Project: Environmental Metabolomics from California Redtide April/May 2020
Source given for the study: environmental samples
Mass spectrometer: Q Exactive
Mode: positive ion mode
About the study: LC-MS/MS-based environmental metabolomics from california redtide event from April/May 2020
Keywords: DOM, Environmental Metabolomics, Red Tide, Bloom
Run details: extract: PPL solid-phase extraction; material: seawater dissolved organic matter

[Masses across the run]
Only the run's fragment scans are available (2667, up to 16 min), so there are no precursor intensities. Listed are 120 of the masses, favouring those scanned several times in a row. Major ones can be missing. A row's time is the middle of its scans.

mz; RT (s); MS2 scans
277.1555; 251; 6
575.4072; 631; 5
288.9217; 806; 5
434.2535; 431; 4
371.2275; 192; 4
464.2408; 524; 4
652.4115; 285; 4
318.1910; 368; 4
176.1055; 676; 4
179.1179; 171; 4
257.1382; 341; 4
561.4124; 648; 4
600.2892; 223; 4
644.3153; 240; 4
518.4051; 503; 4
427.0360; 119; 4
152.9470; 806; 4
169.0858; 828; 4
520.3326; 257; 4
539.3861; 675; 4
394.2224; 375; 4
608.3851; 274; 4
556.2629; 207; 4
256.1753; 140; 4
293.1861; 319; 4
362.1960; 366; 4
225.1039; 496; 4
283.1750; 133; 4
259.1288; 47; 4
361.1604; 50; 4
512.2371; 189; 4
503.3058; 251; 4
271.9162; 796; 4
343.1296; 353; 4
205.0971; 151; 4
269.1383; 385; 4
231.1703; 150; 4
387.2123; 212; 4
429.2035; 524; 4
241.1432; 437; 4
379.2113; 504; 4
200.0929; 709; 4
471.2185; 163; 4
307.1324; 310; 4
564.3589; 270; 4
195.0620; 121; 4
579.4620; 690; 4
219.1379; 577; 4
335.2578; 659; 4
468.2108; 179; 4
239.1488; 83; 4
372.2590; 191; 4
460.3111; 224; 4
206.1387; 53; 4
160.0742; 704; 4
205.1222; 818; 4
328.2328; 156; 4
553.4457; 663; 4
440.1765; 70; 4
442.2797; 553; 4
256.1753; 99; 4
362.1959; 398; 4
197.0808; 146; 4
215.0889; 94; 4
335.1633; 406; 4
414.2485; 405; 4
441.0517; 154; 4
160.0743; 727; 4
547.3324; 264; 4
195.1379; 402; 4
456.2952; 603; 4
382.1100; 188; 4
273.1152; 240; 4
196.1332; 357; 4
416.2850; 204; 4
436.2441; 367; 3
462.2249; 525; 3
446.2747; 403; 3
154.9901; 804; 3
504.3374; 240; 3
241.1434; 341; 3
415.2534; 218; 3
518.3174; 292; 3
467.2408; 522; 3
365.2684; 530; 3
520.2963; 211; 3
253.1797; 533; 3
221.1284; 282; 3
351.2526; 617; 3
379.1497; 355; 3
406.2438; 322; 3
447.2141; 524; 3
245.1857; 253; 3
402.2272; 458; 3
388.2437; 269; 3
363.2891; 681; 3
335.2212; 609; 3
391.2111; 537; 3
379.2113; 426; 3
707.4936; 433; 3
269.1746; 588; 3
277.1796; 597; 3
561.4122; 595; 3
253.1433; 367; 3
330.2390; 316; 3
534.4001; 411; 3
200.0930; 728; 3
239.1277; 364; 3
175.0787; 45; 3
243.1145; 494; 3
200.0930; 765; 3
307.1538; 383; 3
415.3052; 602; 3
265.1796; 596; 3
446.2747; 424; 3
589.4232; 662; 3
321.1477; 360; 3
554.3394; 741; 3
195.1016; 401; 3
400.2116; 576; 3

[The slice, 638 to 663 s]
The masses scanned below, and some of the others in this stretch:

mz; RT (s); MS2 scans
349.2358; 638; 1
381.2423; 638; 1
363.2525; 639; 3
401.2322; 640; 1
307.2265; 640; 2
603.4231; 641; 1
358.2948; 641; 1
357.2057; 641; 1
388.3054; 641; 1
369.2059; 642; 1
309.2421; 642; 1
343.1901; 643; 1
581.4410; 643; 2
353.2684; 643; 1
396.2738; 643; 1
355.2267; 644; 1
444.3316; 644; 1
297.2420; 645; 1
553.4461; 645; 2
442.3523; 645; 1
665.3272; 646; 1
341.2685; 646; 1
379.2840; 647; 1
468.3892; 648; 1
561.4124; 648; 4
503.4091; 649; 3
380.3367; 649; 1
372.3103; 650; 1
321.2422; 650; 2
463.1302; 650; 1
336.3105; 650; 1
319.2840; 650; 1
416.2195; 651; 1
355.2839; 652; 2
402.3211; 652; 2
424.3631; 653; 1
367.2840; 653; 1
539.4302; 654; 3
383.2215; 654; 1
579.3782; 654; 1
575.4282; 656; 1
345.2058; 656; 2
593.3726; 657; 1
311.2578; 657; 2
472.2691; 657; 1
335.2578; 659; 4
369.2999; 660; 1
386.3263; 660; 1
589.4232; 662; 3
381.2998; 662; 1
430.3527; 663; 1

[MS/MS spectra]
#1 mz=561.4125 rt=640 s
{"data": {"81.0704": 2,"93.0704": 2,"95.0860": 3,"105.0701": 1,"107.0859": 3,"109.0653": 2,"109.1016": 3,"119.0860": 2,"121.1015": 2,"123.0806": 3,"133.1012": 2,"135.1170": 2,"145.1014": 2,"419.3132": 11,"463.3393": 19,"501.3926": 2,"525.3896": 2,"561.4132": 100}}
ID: Ion formula probably C34H57O6+. This spectrum alone may not be enough to confirm it.

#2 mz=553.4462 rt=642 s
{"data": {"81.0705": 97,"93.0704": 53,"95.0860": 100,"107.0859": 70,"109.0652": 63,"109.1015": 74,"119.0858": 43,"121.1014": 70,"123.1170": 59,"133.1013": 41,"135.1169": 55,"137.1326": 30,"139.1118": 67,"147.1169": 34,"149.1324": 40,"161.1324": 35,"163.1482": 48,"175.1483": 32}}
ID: Fragments with one fitting formula: 163.1482 C12H19+, 161.1324 C12H17+, 149.1324 C11H17+, 147.1169 C11H15+, 139.1118 C9H15O+, 137.1326 C10H17+, 135.1169 C10H15+, 123.1170 C9H15+, 119.0858 C9H11+, 109.1015 C8H13+, 109.0652 C7H9O+, 107.0859 C8H11+, 95.0860 C7H11+, 93.0704 C7H9+. No confident formula. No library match.

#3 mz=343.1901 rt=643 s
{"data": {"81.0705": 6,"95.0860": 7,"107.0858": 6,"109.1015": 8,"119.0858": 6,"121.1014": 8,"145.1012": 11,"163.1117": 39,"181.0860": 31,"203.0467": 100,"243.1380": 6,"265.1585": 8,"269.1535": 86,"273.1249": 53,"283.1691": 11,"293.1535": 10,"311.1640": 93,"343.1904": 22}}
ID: Ion formula probably C21H27O4+.
Fragment ions:
81.0705 C6H9+
95.0860 C7H11+
107.0858 C8H11+
109.1015 C8H13+
119.0858 C9H11+
145.1012 C11H13+
163.1117 C11H15O+
181.0860 C10H13O3+
243.1380 C16H19O2+
265.1585 C19H21O+ (C2H6O3 lost)
269.1535 C18H21O2+ (C3H6O2 lost)
283.1691 C19H23O2+ (C2H4O2 lost)
293.1535 C20H21O2+
311.1640 C20H23O3+ (CH4O lost)
343.1904 precursor

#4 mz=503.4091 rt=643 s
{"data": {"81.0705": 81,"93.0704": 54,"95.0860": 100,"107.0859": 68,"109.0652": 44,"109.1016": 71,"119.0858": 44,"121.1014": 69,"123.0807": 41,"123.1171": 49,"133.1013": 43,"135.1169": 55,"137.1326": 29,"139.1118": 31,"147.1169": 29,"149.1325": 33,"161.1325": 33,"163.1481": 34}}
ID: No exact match. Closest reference: Panaxatriol, CC1(C)CCCC(C)(C2CCC3(C)C2C(O)CC2C4(C)CCC(O)C(C)(C)C4C(O)CC23C)O1 ([M+H]+ 477.3938), shifted by +26.0157 (+C2H2). Formula C32H54O4, [M+H]+. The scaffold is a hypothesis.
Fragment ions:
81.0705 C6H9+
93.0704 C7H9+
95.0860 C7H11+
107.0859 C8H11+
109.1016 C8H13+
119.0858 C9H11+
123.1171 C9H15+
135.1169 C10H15+
147.1169 C11H15+
149.1325 C11H17+
161.1325 C12H17+
163.1481 C12H19+

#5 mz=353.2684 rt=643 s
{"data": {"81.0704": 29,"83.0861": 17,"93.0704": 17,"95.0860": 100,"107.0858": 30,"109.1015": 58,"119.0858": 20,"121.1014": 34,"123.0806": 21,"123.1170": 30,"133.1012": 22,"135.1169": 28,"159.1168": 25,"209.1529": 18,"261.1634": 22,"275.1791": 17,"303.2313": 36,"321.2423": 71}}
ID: Ion formula C21H37O4+; adduct and structure open.
Fragment ions:
81.0704 C6H9+
83.0861 C6H11+
93.0704 C7H9+
95.0860 C7H11+
107.0858 C8H11+
109.1015 C8H13+
119.0858 C9H11+
123.1170 C9H15+
135.1169 C10H15+
159.1168 C12H15+
209.1529 C13H21O2+
303.2313 C20H31O2+
321.2423 C20H33O3+ (CH4O lost)

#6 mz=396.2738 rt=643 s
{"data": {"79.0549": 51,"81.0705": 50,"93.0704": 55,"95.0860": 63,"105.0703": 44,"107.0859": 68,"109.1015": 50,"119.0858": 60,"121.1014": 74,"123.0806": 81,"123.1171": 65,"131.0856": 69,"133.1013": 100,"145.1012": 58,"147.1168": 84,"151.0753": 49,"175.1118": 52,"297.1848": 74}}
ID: Ion C22H38NO5+, likely [M+NH4]+ of C22H34O5; structure open.
Fragment ions:
79.0549 C6H7+
81.0705 C6H9+
93.0704 C7H9+
95.0860 C7H11+
105.0703 C8H9+
107.0859 C8H11+
109.1015 C8H13+
119.0858 C9H11+
123.1171 C9H15+
131.0856 C10H11+
145.1012 C11H13+
147.1168 C11H15+
151.0753 C9H11O2+
175.1118 C12H15O+
297.1848 C20H25O2+

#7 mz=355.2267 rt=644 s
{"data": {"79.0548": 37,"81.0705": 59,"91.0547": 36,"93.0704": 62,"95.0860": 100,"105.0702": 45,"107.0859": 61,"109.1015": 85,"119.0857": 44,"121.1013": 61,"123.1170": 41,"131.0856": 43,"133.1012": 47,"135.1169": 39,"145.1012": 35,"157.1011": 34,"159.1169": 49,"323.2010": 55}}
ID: Ion formula C23H31O3+; adduct and structure open.
Fragment ions:
79.0548 C6H7+
81.0705 C6H9+
91.0547 C7H7+
93.0704 C7H9+
95.0860 C7H11+
105.0702 C8H9+
107.0859 C8H11+
109.1015 C8H13+
119.0857 C9H11+
123.1170 C9H15+
131.0856 C10H11+
135.1169 C10H15+
145.1012 C11H13+
157.1011 C12H13+
159.1169 C12H15+
323.2010 C22H27O2+ (CH4O lost)

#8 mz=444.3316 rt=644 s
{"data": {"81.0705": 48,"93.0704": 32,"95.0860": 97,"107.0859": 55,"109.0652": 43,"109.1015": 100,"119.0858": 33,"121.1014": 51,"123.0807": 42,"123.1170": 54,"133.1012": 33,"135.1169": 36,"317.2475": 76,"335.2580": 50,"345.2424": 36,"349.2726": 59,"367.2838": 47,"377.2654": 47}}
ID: Ion C24H46NO6+, likely [M+NH4]+ of C24H42O6; structure open.
Fragment ions:
81.0705 C6H9+
93.0704 C7H9+
95.0860 C7H11+
107.0859 C8H11+
109.0652 C7H9O+
109.1015 C8H13+
119.0858 C9H11+
123.1170 C9H15+
135.1169 C10H15+
317.2475 C21H33O2+
335.2580 C21H35O3+
345.2424 C22H33O3+
367.2838 C22H39O4+ (C2H7NO2 lost)

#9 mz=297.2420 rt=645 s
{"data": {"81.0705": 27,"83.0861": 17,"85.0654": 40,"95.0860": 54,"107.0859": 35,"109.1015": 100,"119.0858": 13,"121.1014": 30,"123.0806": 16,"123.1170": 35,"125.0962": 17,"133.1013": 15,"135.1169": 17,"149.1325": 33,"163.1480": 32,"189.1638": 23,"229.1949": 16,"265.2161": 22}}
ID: Ion formula C18H33O3+; adduct and structure open.
Fragment ions:
81.0705 C6H9+
83.0861 C6H11+
85.0654 C5H9O+
95.0860 C7H11+
107.0859 C8H11+
109.1015 C8H13+
119.0858 C9H11+
123.1170 C9H15+
125.0962 C8H13O+
135.1169 C10H15+
149.1325 C11H17+
163.1480 C12H19+
229.1949 C17H25+
265.2161 C17H29O2+ (CH4O lost)

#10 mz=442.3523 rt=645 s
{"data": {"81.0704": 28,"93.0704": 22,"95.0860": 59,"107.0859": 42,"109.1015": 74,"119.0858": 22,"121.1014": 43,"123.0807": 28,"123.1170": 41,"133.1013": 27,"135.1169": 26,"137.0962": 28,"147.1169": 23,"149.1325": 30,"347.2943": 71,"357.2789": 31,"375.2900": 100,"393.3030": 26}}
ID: Ion formula C25H48NO5+; adduct and structure open.
Fragment ions:
81.0704 C6H9+
93.0704 C7H9+
95.0860 C7H11+
107.0859 C8H11+
109.1015 C8H13+
119.0858 C9H11+
123.1170 C9H15+
135.1169 C10H15+
137.0962 C9H13O+
147.1169 C11H15+
149.1325 C11H17+
347.2943 C23H39O2+
357.2789 C24H37O2+
375.2900 C24H39O3+

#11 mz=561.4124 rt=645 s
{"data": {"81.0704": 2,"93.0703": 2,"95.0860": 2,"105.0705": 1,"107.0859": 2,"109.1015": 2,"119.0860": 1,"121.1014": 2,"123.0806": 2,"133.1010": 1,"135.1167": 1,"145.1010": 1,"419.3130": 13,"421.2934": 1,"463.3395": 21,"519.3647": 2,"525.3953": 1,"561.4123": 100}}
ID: Ion formula probably C32H58NaO6+.
Fragment ions:
81.0704 C6H9+
93.0703 C7H9+
95.0860 C7H11+
105.0705 C8H9+
107.0859 C8H11+
109.1015 C8H13+
119.0860 C9H11+
135.1167 C10H15+
145.1010 C11H13+
419.3130 C24H44NaO4+
421.2934 C23H42NaO5+
463.3395 C26H48NaO5+ (C6H10O lost)
519.3647 C29H52NaO6+ (C3H6 lost)
561.4123 precursor

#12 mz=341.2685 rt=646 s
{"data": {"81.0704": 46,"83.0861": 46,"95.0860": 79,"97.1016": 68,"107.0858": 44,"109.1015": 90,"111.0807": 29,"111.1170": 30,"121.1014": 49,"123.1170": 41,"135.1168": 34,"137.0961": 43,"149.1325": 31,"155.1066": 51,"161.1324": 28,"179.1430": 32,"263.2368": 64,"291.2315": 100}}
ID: Level 3: related to FA 18:2 ethyl ester, with +O2 (+31.9898 Da). Ion C20H37O4+, neutral C20H36O4. The link is tentative.
Fragment ions:
81.0704 C6H9+
83.0861 C6H11+
95.0860 C7H11+
97.1016 C7H13+
107.0858 C8H11+
109.1015 C8H13+
111.0807 C7H11O+
111.1170 C8H15+
123.1170 C9H15+
135.1168 C10H15+
149.1325 C11H17+
155.1066 C9H15O2+
161.1324 C12H17+
263.2368 C18H31O+ (C2H6O3 lost)

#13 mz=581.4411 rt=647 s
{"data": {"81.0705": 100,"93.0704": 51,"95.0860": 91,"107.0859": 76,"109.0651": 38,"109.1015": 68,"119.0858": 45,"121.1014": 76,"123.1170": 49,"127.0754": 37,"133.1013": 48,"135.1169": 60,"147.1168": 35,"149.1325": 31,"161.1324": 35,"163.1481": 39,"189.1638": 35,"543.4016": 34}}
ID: Fragments with one fitting formula: 163.1481 C12H19+, 161.1324 C12H17+, 149.1325 C11H17+, 147.1168 C11H15+, 135.1169 C10H15+, 127.0754 C7H11O2+, 123.1170 C9H15+, 119.0858 C9H11+, 109.1015 C8H13+, 109.0651 C7H9O+, 107.0859 C8H11+, 95.0860 C7H11+, 93.0704 C7H9+. No confident formula. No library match.

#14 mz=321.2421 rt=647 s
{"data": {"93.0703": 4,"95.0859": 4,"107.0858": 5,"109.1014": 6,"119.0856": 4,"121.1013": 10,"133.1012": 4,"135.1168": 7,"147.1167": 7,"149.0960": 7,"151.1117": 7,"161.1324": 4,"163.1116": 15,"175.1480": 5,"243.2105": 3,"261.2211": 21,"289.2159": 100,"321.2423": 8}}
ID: Ion formula C20H33O3+; adduct and structure open.
Fragment ions:
93.0703 C7H9+
107.0858 C8H11+
109.1014 C8H13+
119.0856 C9H11+
135.1168 C10H15+
147.1167 C11H15+
149.0960 C10H13O+
151.1117 C10H15O+
163.1116 C11H15O+
175.1480 C13H19+
261.2211 C18H29O+ (C2H4O2 lost)
289.2159 C19H29O2+ (CH4O lost)
321.2423 precursor

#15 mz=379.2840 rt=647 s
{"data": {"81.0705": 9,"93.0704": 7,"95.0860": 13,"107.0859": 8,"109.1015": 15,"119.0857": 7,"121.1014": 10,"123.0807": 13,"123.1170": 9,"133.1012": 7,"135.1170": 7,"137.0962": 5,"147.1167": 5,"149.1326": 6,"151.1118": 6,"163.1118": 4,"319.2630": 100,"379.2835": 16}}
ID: Ion formula C23H39O4+; adduct and structure open.
Fragment ions:
81.0705 C6H9+
93.0704 C7H9+
95.0860 C7H11+
107.0859 C8H11+
109.1015 C8H13+
119.0857 C9H11+
123.1170 C9H15+
135.1170 C10H15+
137.0962 C9H13O+
147.1167 C11H15+
149.1326 C11H17+
151.1118 C10H15O+
319.2630 C21H35O2+ (C2H4O2 lost)
379.2835 precursor

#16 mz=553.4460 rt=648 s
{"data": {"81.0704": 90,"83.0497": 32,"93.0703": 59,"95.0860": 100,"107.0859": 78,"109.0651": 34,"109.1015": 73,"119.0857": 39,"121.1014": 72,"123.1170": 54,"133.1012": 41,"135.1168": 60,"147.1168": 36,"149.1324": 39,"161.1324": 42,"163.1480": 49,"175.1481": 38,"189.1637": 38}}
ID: The ion is best explained as C33H61O6+.
Fragment ions:
81.0704 C6H9+
83.0497 C5H7O+
93.0703 C7H9+
95.0860 C7H11+
107.0859 C8H11+
109.0651 C7H9O+
109.1015 C8H13+
119.0857 C9H11+
123.1170 C9H15+
135.1168 C10H15+
147.1168 C11H15+
149.1324 C11H17+
161.1324 C12H17+
163.1480 C12H19+
175.1481 C13H19+
189.1637 C14H21+

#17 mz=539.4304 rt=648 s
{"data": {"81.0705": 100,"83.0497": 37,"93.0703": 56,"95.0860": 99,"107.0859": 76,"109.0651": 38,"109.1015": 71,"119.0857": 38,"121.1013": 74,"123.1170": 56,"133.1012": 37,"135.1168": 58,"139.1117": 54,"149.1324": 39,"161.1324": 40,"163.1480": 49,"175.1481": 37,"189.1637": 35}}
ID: Ion formula probably C32H59O6+. This ion alone may not settle the call.
Fragment ions:
81.0705 C6H9+
83.0497 C5H7O+
93.0703 C7H9+
95.0860 C7H11+
107.0859 C8H11+
109.0651 C7H9O+
109.1015 C8H13+
119.0857 C9H11+
123.1170 C9H15+
135.1168 C10H15+
139.1117 C9H15O+
149.1324 C11H17+
161.1324 C12H17+
163.1480 C12H19+
175.1481 C13H19+
189.1637 C14H21+

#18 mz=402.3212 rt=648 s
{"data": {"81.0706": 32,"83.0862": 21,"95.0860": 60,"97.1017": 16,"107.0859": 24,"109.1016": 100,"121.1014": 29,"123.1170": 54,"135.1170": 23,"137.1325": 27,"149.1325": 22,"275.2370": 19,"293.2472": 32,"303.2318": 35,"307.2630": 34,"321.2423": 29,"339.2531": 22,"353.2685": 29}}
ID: Ion C22H44NO5+, likely [M+NH4]+ of C22H40O5; structure open.
Fragment ions:
81.0706 C6H9+
83.0862 C6H11+
95.0860 C7H11+
97.1017 C7H13+
107.0859 C8H11+
109.1016 C8H13+
123.1170 C9H15+
135.1170 C10H15+
137.1325 C10H17+
149.1325 C11H17+
275.2370 C19H31O+
293.2472 C19H33O2+
303.2318 C20H31O2+
307.2630 C20H35O2+
321.2423 C20H33O3+
339.2531 C20H35O4+
353.2685 C21H37O4+

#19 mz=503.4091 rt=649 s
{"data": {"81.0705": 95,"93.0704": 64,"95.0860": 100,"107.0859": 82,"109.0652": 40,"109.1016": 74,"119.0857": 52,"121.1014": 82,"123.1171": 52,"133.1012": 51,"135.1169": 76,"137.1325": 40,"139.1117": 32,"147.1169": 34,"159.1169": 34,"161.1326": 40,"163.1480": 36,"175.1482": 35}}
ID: Ion formula C32H55O4+; adduct and structure open.
Fragment ions:
81.0705 C6H9+
93.0704 C7H9+
95.0860 C7H11+
107.0859 C8H11+
109.0652 C7H9O+
109.1016 C8H13+
119.0857 C9H11+
123.1171 C9H15+
135.1169 C10H15+
137.1325 C10H17+
139.1117 C9H15O+
147.1169 C11H15+
159.1169 C12H15+
161.1326 C12H17+
163.1480 C12H19+
175.1482 C13H19+

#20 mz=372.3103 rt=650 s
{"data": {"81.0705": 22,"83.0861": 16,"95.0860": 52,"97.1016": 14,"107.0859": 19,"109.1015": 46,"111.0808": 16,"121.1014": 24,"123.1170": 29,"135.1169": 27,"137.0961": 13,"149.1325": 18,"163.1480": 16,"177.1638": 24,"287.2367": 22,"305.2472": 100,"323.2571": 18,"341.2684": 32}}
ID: Ion formula C21H42NO4+; adduct and structure open.
Fragment ions:
81.0705 C6H9+
83.0861 C6H11+
95.0860 C7H11+
97.1016 C7H13+
107.0859 C8H11+
109.1015 C8H13+
111.0808 C7H11O+
123.1170 C9H15+
135.1169 C10H15+
137.0961 C9H13O+
149.1325 C11H17+
163.1480 C12H19+
177.1638 C13H21+
287.2367 C20H31O+
305.2472 C20H33O2+
341.2684 C20H37O4+ (CH5N lost)

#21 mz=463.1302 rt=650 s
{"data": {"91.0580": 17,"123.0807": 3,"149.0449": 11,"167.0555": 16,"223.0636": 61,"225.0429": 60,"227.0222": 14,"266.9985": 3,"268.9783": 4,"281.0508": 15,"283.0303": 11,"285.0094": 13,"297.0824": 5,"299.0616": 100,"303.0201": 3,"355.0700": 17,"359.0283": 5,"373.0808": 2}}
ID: Level 2: C23H25F3N2O5S | [M+H-2H2O]+ | FC(F)(F)Oc1ccc(N2CC(C)N(S(=O)(=O)c3cccc4c3CC(C(=O)O)C4)C(C)C2)cc1.
Fragment ions:
91.0580 C4H11S+
281.0508 C16H11NO2S+•
283.0303 C15H9NO3S+•
297.0824 C20H10FN2+
299.0616 C16H13NO3S+•
303.0201 C15H6F3N2S+
355.0700 C19H10F3N2O2+
373.0808 C19H12F3N2O3+ (C4H10S lost)

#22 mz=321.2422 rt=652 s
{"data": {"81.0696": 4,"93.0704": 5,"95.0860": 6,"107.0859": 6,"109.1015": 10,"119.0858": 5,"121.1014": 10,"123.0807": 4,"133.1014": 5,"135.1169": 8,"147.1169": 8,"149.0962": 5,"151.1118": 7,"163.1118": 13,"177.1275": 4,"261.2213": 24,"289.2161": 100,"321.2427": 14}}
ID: Ion formula C20H33O3+; adduct and structure open.
Fragment ions:
81.0696 C6H9+
93.0704 C7H9+
95.0860 C7H11+
107.0859 C8H11+
109.1015 C8H13+
119.0858 C9H11+
135.1169 C10H15+
147.1169 C11H15+
149.0962 C10H13O+
151.1118 C10H15O+
163.1118 C11H15O+
177.1275 C12H17O+
261.2213 C18H29O+ (C2H4O2 lost)
289.2161 C19H29O2+ (CH4O lost)
321.2427 precursor

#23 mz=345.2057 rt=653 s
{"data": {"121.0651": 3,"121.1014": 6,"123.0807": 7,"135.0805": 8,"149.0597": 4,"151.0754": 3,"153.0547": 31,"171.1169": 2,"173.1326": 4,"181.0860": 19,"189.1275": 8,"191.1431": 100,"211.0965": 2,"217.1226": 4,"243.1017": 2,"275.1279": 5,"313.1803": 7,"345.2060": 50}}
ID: Ion formula C21H29O4+; adduct and structure open.
Fragment ions:
135.0805 C9H11O+
149.0597 C9H9O2+
153.0547 C8H9O3+
173.1326 C13H17+
181.0860 C10H13O3+
189.1275 C13H17O+
191.1431 C13H19O+
217.1226 C14H17O2+
275.1279 C16H19O4+ (C5H10 lost)
313.1803 C20H25O3+ (CH4O lost)
345.2060 precursor

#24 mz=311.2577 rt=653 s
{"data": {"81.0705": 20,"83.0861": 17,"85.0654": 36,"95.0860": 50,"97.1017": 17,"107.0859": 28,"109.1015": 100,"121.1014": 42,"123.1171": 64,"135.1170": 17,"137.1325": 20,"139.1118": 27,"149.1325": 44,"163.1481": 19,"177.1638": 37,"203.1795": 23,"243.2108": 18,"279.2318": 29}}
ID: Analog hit: FA 18:2;O | [M+H]+ | delta +14.0157 | +CH2. Likely C19H34O3, observed as [M+H]+. The formula is firmer than the structure.
Fragment ions:
81.0705 C6H9+
83.0861 C6H11+
85.0654 C5H9O+
95.0860 C7H11+
97.1017 C7H13+
107.0859 C8H11+
109.1015 C8H13+
123.1171 C9H15+
135.1170 C10H15+
137.1325 C10H17+
139.1118 C9H15O+
149.1325 C11H17+
163.1481 C12H19+
177.1638 C13H21+
243.2108 C18H27+
279.2318 C18H31O2+ (CH4O lost)

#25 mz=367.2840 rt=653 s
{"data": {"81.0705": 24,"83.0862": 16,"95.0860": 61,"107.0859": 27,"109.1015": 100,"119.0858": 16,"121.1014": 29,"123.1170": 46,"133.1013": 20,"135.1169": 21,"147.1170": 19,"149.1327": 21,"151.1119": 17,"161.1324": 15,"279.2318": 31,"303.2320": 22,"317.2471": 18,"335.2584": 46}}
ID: Elutes with scan 18, and the two masses fit one molecule, C22H40O5, as [M+NH4]+ there and [M+H-H2O]+ here. So this ion is probably C22H39O4+.
Fragment ions:
81.0705 C6H9+
83.0862 C6H11+
95.0860 C7H11+
107.0859 C8H11+
109.1015 C8H13+
119.0858 C9H11+
123.1170 C9H15+
135.1169 C10H15+
147.1170 C11H15+
149.1327 C11H17+
151.1119 C10H15O+
161.1324 C12H17+
279.2318 C18H31O2+ (C4H8O2 lost)
303.2320 C20H31O2+
317.2471 C21H33O2+
335.2584 C21H35O3+ (CH4O lost)

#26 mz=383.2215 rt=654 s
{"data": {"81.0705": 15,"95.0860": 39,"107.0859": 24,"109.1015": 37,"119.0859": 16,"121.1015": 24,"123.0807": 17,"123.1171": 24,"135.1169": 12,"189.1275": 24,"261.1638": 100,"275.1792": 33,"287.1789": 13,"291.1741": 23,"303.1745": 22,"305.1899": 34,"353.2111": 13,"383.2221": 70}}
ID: Ion formula C24H31O4+; adduct and structure open.
Fragment ions:
81.0705 C6H9+
95.0860 C7H11+
107.0859 C8H11+
109.1015 C8H13+
119.0859 C9H11+
123.1171 C9H15+
135.1169 C10H15+
189.1275 C13H17O+
261.1638 C20H21+
275.1792 C21H23+
287.1789 C22H23+
291.1741 C21H23O+ (C3H8O3 lost)
303.1745 C22H23O+
305.1899 C22H25O+ (C2H6O3 lost)
353.2111 C23H29O3+ (CH2O lost)
383.2221 precursor

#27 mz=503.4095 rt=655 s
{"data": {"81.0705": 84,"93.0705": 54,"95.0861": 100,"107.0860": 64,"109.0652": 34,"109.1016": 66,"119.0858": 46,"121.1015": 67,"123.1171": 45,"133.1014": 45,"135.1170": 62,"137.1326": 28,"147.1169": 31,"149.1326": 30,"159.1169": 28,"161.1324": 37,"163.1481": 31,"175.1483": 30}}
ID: Ion formula C32H55O4+; adduct and structure open.
Fragment ions:
81.0705 C6H9+
93.0705 C7H9+
95.0861 C7H11+
107.0860 C8H11+
109.0652 C7H9O+
109.1016 C8H13+
119.0858 C9H11+
123.1171 C9H15+
135.1170 C10H15+
137.1326 C10H17+
147.1169 C11H15+
149.1326 C11H17+
159.1169 C12H15+
161.1324 C12H17+
163.1481 C12H19+
175.1483 C13H19+

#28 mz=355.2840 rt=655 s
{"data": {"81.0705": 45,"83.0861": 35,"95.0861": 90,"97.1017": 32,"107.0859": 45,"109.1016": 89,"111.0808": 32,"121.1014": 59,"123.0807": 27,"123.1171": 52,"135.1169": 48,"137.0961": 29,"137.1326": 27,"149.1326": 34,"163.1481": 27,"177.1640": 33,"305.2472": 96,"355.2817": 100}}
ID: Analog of FA 18:2 ethyl ester; mass difference +46.0055, +CH2O2. That gives C21H38O4 ([M+H]+). The link is tentative.
Fragment ions:
81.0705 C6H9+
83.0861 C6H11+
95.0861 C7H11+
97.1017 C7H13+
107.0859 C8H11+
109.1016 C8H13+
111.0808 C7H11O+
123.1171 C9H15+
135.1169 C10H15+
137.1326 C10H17+
149.1326 C11H17+
163.1481 C12H19+
355.2817 precursor

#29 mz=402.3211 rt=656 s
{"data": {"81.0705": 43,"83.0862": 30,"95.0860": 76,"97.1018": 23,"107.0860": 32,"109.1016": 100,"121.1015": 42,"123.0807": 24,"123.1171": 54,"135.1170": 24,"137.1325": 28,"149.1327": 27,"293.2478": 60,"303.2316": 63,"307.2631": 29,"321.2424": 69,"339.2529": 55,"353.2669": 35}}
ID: Ion C22H44NO5+, likely [M+NH4]+ of C22H40O5; structure open.
Fragment ions:
81.0705 C6H9+
83.0862 C6H11+
95.0860 C7H11+
97.1018 C7H13+
107.0860 C8H11+
109.1016 C8H13+
123.1171 C9H15+
135.1170 C10H15+
137.1325 C10H17+
149.1327 C11H17+
293.2478 C19H33O2+
303.2316 C20H31O2+
307.2631 C20H35O2+
321.2424 C20H33O3+
339.2529 C20H35O4+

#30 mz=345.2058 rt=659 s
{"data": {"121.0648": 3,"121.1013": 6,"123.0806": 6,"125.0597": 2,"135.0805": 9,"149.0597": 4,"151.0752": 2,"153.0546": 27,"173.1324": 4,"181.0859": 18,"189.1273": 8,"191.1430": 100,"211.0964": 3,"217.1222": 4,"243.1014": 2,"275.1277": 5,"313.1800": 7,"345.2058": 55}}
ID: Ion formula C21H29O4+; adduct and structure open.
Fragment ions:
135.0805 C9H11O+
153.0546 C8H9O3+
173.1324 C13H17+
181.0859 C10H13O3+
189.1273 C13H17O+
191.1430 C13H19O+
275.1277 C16H19O4+ (C5H10 lost)
313.1800 C20H25O3+ (CH4O lost)
345.2058 precursor

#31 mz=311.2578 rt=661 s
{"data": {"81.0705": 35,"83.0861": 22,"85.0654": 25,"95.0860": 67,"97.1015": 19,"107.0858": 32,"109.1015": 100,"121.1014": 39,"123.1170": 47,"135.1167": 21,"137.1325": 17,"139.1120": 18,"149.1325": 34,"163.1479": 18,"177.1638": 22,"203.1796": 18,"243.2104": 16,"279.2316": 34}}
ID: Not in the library, but it fragments like FA 18:2;O offset by +14.0157 = +CH2. So [M+H]+ of C19H34O3. Probably one more CH2 (methylated form or homolog); the site is not known. Treat the relationship as a lead only.
Fragment ions:
81.0705 C6H9+
83.0861 C6H11+
85.0654 C5H9O+
95.0860 C7H11+
97.1015 C7H13+
107.0858 C8H11+
109.1015 C8H13+
123.1170 C9H15+
135.1167 C10H15+
137.1325 C10H17+
139.1120 C9H15O+
149.1325 C11H17+
163.1479 C12H19+
177.1638 C13H21+
243.2104 C18H27+
279.2316 C18H31O2+ (CH4O lost)

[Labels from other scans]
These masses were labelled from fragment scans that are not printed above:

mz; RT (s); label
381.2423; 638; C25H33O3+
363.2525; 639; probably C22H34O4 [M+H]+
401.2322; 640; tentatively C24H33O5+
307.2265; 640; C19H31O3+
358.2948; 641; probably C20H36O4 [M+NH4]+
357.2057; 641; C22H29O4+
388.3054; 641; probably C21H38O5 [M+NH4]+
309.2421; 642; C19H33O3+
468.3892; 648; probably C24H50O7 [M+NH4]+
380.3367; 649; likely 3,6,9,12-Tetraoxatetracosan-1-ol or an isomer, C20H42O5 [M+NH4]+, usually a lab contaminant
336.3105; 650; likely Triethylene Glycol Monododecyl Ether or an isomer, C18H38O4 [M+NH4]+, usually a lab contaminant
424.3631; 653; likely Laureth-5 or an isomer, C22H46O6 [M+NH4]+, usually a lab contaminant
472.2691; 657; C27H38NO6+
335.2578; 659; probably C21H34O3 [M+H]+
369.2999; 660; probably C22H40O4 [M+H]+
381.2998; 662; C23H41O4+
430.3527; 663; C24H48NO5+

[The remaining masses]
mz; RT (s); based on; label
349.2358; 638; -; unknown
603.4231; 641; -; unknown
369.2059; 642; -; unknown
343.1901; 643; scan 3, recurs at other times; tentatively C21H27O4+ (perhaps background, or a peak's tail)
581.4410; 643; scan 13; unknown
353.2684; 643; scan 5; C21H37O4+
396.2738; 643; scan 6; probably C22H34O5 [M+NH4]+
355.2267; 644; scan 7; C23H31O3+
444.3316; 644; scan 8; probably C24H42O6 [M+NH4]+
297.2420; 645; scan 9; C18H33O3+
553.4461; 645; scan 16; C33H61O6+
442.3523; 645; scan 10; C25H48NO5+
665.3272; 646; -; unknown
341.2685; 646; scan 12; C20H37O4+
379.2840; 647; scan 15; C23H39O4+
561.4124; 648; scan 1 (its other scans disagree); tentatively C34H57O6+
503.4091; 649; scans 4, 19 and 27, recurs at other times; probably C32H54O4 [M+H]+ (perhaps background, or a peak's tail)
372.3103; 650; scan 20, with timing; probably [M+NH4]+ of the molecule that gives 355.2839 (C21H38O4)
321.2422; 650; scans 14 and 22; C20H33O3+
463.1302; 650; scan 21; putatively CC1CN(c2ccc(OC(F)(F)F)cc2)CC(C)N1S(=O)(=O)c1cccc2c1CC(C(=O)O)C2, C23H25F3N2O5S [M+H-2H2O]+
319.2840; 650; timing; probably [M+H]+ of the molecule that gives 336.3105 (likely Triethylene Glycol Monododecyl Ether or an isomer), usually a lab contaminant
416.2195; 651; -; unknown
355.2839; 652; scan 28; probably C21H38O4 [M+H]+
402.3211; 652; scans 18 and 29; probably C22H40O5 [M+NH4]+
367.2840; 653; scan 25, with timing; probably [M+H-H2O]+ of the molecule that gives 402.3211 (C22H40O5)
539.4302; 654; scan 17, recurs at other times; tentatively C32H59O6+ (perhaps background, or a peak's tail)
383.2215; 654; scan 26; C24H31O4+
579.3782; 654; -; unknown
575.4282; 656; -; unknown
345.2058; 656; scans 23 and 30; C21H29O4+
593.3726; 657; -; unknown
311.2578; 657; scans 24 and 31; probably C19H34O3 [M+H]+
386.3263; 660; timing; probably [M+NH4]+ of the molecule that gives 369.2999 (C22H40O4)
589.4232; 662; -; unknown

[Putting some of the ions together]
- At 650 s, 2 masses probably come from one molecule, likely Triethylene Glycol Monododecyl Ether or an isomer (C18H38O4), usually a lab contaminant: 336.3105 [M+NH4]+ and 319.2840 [M+H]+.
- At 652 s, 2 masses probably come from one molecule, C21H38O4: 355.2839 [M+H]+ and 372.3103 [M+NH4]+.
- At 652 s, 2 masses probably come from one molecule, C22H40O5: 402.3211 [M+NH4]+ and 367.2840 [M+H-H2O]+.
- At 660 s, 2 masses probably come from one molecule, C22H40O4: 369.2999 [M+H]+ and 386.3263 [M+NH4]+.